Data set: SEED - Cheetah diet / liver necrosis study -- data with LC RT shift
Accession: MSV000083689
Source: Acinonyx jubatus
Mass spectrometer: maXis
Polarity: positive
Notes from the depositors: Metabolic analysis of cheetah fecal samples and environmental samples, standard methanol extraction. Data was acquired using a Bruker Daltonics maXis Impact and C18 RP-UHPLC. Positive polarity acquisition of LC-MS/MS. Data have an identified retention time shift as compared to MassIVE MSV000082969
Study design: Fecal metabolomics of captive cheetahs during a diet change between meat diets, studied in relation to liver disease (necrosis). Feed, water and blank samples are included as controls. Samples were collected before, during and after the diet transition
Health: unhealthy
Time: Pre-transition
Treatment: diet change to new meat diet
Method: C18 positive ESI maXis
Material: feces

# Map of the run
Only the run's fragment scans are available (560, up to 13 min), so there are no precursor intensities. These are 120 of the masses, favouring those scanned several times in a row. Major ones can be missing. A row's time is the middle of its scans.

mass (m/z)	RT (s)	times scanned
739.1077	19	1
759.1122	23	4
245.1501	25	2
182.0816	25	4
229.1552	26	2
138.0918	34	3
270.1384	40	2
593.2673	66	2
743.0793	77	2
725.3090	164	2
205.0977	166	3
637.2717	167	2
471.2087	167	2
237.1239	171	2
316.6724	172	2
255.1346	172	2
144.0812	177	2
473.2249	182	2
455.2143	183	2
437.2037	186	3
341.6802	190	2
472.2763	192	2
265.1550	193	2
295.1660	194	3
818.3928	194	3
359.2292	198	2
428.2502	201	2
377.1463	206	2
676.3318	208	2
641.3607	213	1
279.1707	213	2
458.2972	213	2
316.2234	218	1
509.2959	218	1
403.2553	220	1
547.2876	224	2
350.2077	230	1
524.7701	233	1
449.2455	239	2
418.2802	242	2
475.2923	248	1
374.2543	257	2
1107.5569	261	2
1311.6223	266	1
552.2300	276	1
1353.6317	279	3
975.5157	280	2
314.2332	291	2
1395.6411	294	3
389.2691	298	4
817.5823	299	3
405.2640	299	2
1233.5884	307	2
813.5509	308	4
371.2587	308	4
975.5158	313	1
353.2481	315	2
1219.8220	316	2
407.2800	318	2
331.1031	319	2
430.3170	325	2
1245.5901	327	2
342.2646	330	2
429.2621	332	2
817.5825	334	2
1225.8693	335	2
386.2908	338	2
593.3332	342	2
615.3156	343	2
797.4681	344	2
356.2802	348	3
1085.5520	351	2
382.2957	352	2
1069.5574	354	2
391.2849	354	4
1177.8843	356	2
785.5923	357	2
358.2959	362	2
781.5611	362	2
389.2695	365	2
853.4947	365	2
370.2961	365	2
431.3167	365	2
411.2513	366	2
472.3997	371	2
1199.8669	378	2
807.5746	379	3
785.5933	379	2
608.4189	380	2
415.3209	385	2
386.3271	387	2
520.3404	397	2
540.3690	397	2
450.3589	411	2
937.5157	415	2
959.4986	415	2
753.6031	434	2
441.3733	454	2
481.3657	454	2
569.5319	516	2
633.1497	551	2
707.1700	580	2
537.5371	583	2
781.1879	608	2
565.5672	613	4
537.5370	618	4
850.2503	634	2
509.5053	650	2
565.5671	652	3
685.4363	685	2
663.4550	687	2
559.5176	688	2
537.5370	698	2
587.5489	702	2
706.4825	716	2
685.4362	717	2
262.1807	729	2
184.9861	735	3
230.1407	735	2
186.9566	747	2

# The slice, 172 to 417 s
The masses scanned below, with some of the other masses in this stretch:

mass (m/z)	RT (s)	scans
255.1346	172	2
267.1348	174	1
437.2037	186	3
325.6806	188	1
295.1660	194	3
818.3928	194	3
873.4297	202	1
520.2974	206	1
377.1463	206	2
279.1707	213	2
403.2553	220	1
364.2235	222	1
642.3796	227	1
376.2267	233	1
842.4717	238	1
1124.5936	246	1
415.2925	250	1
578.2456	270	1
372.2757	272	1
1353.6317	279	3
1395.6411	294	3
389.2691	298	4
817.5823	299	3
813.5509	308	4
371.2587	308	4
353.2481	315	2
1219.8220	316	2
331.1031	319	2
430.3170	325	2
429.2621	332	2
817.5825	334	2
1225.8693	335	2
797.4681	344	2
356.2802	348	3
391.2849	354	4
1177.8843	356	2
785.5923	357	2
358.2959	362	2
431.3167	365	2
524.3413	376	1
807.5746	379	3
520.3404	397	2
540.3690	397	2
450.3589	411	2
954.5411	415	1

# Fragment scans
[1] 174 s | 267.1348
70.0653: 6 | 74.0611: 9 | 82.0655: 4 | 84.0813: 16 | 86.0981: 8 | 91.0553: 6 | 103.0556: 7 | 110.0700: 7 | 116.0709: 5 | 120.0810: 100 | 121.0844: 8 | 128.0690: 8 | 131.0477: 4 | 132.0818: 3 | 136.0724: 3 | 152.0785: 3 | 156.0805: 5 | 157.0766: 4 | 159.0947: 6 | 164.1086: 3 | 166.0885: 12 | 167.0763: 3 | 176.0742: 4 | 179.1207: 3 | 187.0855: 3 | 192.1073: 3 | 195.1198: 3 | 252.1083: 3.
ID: C13H19N2O4+; most likely C13H18N2O4 as [M+H]+. No structure assigned. Confidence 0.97.
Peak assignments:
- 157.0766: C10H9N2+
- 156.0805: C11H10N+
- 120.0810: C8H10N+
- 116.0709: C5H10NO2+
- 91.0553: C7H7+
- 84.0813: C5H10N+
- 82.0655: C5H8N+
- 74.0611: C3H8NO+
- 70.0653: C4H8N+
Chance of each structure for C13H18N2O4 [M+H]+:
- H-Thr-Phe-OH, CC(O)C(N)C(=O)NC(Cc1ccccc1)C(=O)O 0.22
- COCC(N)C(=O)NC(Cc1ccccc1)C(=O)O 0.06
- CNC(CO)C(=O)NC(Cc1ccccc1)C(=O)O (in silico) 0.04
- something else 0.68

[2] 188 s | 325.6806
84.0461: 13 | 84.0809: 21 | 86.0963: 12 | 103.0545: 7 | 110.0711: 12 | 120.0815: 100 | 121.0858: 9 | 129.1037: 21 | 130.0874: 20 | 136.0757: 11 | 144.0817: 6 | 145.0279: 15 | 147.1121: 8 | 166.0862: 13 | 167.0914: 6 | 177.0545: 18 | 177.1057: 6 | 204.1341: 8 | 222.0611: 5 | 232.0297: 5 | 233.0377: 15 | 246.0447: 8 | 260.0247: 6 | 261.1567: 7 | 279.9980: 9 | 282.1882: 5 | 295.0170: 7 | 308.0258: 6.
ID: Fragments with one fitting formula: 120.0815 C8H10N+, 110.0711 C5H8N3+, 103.0545 C8H7+, 86.0963 C5H12N+, 84.0809 C5H10N+. Commonly read as 120.0815 (phenylalanine immonium), 84.0809 (lysine or pipecolate immonium), though other structures fit.

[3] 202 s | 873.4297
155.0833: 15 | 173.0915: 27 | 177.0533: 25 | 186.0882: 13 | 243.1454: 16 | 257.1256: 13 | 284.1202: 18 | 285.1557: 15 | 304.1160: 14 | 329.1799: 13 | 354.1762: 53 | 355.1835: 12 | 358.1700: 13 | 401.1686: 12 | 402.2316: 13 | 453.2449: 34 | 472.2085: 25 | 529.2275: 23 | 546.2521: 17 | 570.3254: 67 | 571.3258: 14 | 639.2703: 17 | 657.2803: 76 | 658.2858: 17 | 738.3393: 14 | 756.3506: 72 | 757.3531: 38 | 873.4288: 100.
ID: No confident match or formula.

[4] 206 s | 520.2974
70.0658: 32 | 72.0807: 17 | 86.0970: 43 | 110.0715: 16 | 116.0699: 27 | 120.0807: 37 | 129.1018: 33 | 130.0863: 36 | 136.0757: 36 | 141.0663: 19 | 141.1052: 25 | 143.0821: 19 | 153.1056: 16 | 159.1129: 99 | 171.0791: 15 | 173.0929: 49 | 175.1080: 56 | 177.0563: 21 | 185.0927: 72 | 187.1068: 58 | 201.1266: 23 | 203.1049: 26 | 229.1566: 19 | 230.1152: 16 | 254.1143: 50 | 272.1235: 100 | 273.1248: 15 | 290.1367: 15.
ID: C22H42N5O9+; most likely C22H41N5O9 as [M+H]+. No structure assigned. Confidence 0.93. Likely class: Carboxylic acids and derivatives.
Peak assignments:
- 272.1235: C11H18N3O5+
- 254.1143: C11H16N3O4+
- 230.1152: C9H16N3O4+
- 229.1566: C11H21N2O3+
- 203.1049: C11H13N3O+•
- 201.1266: C12H15N3+•
- 185.0927: C8H13N2O3+
- 175.1080: C7H15N2O3+
- 173.0929: C7H13N2O3+
- 171.0791: C10H9N3+•
- 159.1129: C7H15N2O2+
- 143.0821: C6H11N2O2+
- 141.0663: C6H9N2O2+
- 136.0757: C8H10NO+
- 130.0863: C6H12NO2+
- 129.1018: C6H13N2O+
- 120.0807: C8H10N+
- 110.0715: C5H8N3+
- 86.0970: C5H12N+
- 72.0807: C4H10N+
- 70.0658: C4H8N+

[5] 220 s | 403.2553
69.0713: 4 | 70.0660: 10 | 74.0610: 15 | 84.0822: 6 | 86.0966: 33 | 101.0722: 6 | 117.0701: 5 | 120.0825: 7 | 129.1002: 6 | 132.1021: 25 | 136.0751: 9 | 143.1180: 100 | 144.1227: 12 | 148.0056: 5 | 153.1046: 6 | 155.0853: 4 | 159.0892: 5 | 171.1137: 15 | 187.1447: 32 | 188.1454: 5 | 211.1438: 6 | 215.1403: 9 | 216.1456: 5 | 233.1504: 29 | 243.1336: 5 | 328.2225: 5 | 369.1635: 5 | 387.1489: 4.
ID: C18H35N4O6+; most likely C18H34N4O6 as [M+H]+. No structure assigned. Confidence 0.95.
Peak assignments:
- 328.2225: C16H30N3O4+ loss of C2H5NO2
- 243.1336: C11H19N2O4+
- 233.1504: C10H21N2O4+
- 215.1403: C10H19N2O3+
- 211.1438: C11H19N2O2+
- 187.1447: C9H19N2O2+
- 171.1137: C8H15N2O2+
- 155.0853: C12H11+
- 143.1180: C7H15N2O+
- 132.1021: C6H14NO2+
- 117.0701: C9H9+
- 101.0722: C4H9N2O+
- 86.0966: C5H12N+
- 74.0610: C3H8NO+
- 70.0660: C4H8N+
Chance of each structure for C18H34N4O6 [M+H]+:
- CC(C)CC(NC(=O)C(NC(=O)C(CC(C)C)NC(=O)CN)C(C)O)C(=O)O (in silico) 0.07
- CCC(C)C(NC(=O)CN)C(=O)NC(C(=O)NC(CC(C)C)C(=O)O)C(C)O (in silico) 0.03
- CCC(C)C(NC(=O)C(NC(=O)C(CC(C)C)NC(=O)CN)C(C)O)C(=O)O (in silico) 0.03
- something else 0.87

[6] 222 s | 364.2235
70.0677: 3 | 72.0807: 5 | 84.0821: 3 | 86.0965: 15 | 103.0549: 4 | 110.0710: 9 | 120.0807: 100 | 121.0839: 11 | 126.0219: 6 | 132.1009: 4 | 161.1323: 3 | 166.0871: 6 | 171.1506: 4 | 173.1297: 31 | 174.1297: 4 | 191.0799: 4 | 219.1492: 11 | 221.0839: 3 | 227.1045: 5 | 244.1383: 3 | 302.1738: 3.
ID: C19H30N3O4+; most likely C19H29N3O4 as [M+H]+. No structure assigned. Confidence 0.98.
Peak assignments:
- 227.1045: C10H15N2O4+
- 219.1492: C13H19N2O+
- 173.1297: C8H17N2O2+
- 166.0871: C9H12NO2+
- 120.0807: C8H10N+
- 110.0710: C5H8N3+
- 103.0549: C8H7+
- 86.0965: C5H12N+
- 72.0807: C4H10N+
Chance of each structure for C19H29N3O4 [M+H]+:
- Phe-Val-Val, CC(C)C(NC(=O)C(NC(=O)C(N)Cc1ccccc1)C(C)C)C(=O)O 0.14
- Val-Phe-Val, CC(C)C(N)C(=O)NC(Cc1ccccc1)C(=O)NC(C(=O)O)C(C)C 0.05
- something else 0.81

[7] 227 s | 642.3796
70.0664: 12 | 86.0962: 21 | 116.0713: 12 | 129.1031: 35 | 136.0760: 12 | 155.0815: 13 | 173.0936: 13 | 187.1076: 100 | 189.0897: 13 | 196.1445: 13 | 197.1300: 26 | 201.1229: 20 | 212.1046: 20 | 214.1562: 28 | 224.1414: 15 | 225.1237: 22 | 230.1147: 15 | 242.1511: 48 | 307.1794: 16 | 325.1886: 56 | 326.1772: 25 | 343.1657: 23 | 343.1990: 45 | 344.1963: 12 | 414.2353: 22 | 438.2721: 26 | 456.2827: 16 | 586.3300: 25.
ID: C29H52N7O9+; most likely C29H51N7O9 as [M+H]+. No structure assigned. Confidence 0.89.
Peak assignments:
- 456.2827: C21H38N5O6+
- 414.2353: C18H32N5O6+
- 343.1657: C19H23N2O4+
- 326.1772: C20H24NO3+
- 242.1511: C11H20N3O3+
- 225.1237: C11H17N2O3+
- 224.1414: C13H20O3+•
- 214.1562: C10H20N3O2+
- 212.1046: C9H14N3O3+
- 197.1300: C10H17N2O2+
- 196.1445: C10H18N3O+
- 189.0897: C8H9N6+
- 187.1076: C8H15N2O3+
- 173.0936: C7H13N2O3+
- 155.0815: C7H11N2O2+
- 136.0760: C8H10NO+
- 129.1031: C6H13N2O+
- 116.0713: C5H10NO2+
- 86.0962: C5H12N+

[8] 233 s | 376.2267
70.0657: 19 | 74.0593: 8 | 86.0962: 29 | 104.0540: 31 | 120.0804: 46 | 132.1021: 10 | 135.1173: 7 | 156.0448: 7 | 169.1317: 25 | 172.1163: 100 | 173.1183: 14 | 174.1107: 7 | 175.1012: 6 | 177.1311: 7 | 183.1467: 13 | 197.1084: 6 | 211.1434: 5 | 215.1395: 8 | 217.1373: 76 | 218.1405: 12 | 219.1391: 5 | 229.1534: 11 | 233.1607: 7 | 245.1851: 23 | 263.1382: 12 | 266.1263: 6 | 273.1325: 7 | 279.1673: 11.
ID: Fragments with one fitting formula: 135.1173 C10H15+, 120.0804 C8H10N+, 86.0962 C5H12N+, 70.0657 C4H8N+. Commonly read as 120.0804 (phenylalanine immonium), 86.0962 (leucine or isoleucine immonium), 70.0657 (proline immonium), though other structures fit. Tentative formulas, best first: C17H34N3O4S+ 0.15. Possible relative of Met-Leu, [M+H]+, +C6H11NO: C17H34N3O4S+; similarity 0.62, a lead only.

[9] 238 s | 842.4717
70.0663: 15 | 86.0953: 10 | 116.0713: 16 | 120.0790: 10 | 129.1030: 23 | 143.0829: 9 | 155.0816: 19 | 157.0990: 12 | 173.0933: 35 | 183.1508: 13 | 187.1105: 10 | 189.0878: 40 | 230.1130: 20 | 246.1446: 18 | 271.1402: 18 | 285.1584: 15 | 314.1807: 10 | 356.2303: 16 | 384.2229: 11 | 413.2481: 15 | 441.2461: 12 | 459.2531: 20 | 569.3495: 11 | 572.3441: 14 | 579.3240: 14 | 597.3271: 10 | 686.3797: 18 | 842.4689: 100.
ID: Fragments with one fitting formula: 129.1030 C6H13N2O+, 116.0713 C5H10NO2+.

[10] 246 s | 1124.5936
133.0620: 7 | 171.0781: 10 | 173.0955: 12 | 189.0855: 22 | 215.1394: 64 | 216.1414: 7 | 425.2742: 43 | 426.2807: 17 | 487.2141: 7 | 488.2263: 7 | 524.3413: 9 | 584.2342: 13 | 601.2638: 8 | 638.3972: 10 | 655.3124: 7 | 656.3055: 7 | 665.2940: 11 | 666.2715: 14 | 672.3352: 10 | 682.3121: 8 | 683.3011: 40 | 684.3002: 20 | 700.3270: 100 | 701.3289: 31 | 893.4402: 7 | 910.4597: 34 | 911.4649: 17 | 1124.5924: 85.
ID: Ion formula C53H90NO24+; adduct and structure open. This ion alone may not settle the call. Confidence 0.90.
Peak assignments:
- 1124.5924: precursor
- 893.4402: C42H69O20+
- 700.3270: C26H54NO20+
- 684.3002: C33H48O15+•
- 683.3011: C26H51O20+
- 672.3352: C33H52O14+•
- 666.2715: C29H46O17+•
- 665.2940: C29H47NO16+•
- 487.2141: C30H31O6+
- 426.2807: C30H36NO+
- 425.2742: C20H41O9+

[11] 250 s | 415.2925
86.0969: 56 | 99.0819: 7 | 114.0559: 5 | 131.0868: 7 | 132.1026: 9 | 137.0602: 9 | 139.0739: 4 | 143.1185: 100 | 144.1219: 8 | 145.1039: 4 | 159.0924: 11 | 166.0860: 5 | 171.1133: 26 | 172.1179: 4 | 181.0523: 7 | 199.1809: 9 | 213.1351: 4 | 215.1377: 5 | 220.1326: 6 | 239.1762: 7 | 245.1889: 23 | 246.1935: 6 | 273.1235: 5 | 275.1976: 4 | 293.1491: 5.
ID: C20H39N4O5+; most likely C20H38N4O5 as [M+H]+. No structure assigned. Confidence 0.95.
Peak assignments:
- 275.1976: C13H27N2O4+
- 239.1762: C13H23N2O2+
- 213.1351: C9H17N4O2+
- 199.1809: C11H23N2O+
- 171.1133: C8H15N2O2+
- 166.0860: C9H12NO2+
- 159.0924: C10H11N2+
- 143.1185: C7H15N2O+
- 137.0602: C8H9O2+
- 132.1026: C6H14NO2+
- 131.0868: C10H11+
- 114.0559: C5H8NO2+
- 86.0969: C5H12N+

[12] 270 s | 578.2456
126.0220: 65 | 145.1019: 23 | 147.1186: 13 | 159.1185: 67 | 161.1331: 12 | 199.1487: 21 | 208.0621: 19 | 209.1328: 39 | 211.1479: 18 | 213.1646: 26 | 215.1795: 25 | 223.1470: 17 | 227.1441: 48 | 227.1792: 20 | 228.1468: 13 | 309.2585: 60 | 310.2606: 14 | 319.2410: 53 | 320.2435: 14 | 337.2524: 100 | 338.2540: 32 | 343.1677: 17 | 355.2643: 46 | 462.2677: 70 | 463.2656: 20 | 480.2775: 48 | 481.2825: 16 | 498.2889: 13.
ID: Ion formula C26H44NO9S2+; adduct and structure open. Confidence 0.98. Likely class: Steroids and steroid derivatives.
Peak assignments:
- 498.2889: C26H44NO6S+ loss of SO3
- 480.2775: C26H42NO5S+ loss of H2O4S
- 355.2643: C24H35O2+
- 337.2524: C24H33O+
- 309.2585: C23H33+
- 227.1792: C17H23+
- 227.1441: C16H19O+
- 215.1795: C16H23+
- 213.1646: C16H21+
- 211.1479: C16H19+
- 209.1328: C16H17+
- 208.0621: C10H10NO4+
- 199.1487: C15H19+
- 161.1331: C12H17+
- 145.1019: C11H13+
- 126.0220: C2H8NO3S+

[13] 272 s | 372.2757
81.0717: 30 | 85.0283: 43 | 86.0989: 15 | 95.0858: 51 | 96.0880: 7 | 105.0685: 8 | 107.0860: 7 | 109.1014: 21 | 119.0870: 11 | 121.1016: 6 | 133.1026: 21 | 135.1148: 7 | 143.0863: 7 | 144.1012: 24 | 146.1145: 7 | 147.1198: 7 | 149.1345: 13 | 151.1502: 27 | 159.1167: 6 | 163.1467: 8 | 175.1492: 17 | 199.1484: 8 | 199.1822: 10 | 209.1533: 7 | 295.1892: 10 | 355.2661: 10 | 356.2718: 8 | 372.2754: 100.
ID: acylcarnitine; CAR 13:1;O; C20H37NO5; [M+H]+.
Peak assignments:
- 372.2754: precursor
- 209.1533: C13H21O2+
- 199.1484: C15H19+
- 175.1492: C13H19+
- 159.1167: C12H15+
- 143.0863: C11H11+
- 133.1026: C10H13+
- 121.1016: C9H13+
- 109.1014: C8H13+
- 107.0860: C8H11+
- 95.0858: C7H11+
- 85.0283: C4H5O2+

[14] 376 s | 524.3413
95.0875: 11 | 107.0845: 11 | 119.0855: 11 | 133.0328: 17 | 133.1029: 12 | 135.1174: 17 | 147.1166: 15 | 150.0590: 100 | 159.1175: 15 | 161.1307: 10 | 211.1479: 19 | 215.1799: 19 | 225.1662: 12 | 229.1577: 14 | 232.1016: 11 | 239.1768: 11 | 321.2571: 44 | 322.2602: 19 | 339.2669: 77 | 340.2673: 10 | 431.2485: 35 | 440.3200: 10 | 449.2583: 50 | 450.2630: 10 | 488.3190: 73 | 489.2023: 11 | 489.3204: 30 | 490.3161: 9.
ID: C29H50NO5S+; most likely C29H49NO5S as [M+H]+. No structure assigned. Confidence 0.79. Likely class: Steroids and steroid derivatives.
Peak assignments:
- 488.3190: C29H46NO3S+ loss of 2 H2O
- 449.2583: C25H39NO4S+•
- 440.3200: C25H46NO3S+ loss of C4H4O2
- 232.1016: C10H18NO3S+
- 215.1799: C16H23+
- 211.1479: C16H19+
- 159.1175: C12H15+
- 150.0590: C5H12NO2S+
- 147.1166: C11H15+
- 135.1174: C10H15+
- 133.0328: C5H9O2S+
- 119.0855: C9H11+

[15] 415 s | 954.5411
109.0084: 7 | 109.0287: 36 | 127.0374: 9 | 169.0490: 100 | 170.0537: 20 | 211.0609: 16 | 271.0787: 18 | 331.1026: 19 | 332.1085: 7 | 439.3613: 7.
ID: Ion formula probably C49H80NO17+. This ion alone may not settle the call.

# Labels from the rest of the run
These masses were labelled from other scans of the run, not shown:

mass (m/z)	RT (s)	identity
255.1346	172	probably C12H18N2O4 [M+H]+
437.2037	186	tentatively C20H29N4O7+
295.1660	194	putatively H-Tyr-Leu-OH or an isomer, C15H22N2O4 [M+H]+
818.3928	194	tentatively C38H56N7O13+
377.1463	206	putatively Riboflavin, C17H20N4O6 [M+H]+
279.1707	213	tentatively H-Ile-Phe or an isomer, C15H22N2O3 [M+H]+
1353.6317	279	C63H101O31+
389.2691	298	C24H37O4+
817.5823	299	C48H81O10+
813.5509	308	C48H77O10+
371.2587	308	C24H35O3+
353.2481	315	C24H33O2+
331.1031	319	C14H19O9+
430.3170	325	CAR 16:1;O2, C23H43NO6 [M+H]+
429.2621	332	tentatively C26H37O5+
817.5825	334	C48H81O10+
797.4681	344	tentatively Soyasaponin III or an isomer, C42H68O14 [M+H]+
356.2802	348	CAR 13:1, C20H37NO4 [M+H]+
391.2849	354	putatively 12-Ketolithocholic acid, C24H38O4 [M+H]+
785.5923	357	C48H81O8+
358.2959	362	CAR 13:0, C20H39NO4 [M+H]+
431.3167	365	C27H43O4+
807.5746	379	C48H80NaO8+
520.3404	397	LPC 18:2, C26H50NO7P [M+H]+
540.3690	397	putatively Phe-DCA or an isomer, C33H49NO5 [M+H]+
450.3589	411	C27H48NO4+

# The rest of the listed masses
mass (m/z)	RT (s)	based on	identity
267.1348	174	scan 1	probably C13H18N2O4 [M+H]+
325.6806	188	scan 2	unknown
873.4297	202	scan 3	unknown
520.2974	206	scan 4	probably C22H41N5O9 [M+H]+
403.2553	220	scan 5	probably C18H34N4O6 [M+H]+
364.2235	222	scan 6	probably C19H29N3O4 [M+H]+
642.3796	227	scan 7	probably C29H51N7O9 [M+H]+
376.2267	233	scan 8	unknown
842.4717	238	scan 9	unknown
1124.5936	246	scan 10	probably C53H90NO24+
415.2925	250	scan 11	probably C20H38N4O5 [M+H]+
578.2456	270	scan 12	C26H44NO9S2+
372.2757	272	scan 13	CAR 13:1;O, C20H37NO5 [M+H]+
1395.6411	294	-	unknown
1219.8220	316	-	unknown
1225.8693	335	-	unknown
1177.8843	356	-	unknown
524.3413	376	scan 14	probably C29H49NO5S [M+H]+
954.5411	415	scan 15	tentatively C49H80NO17+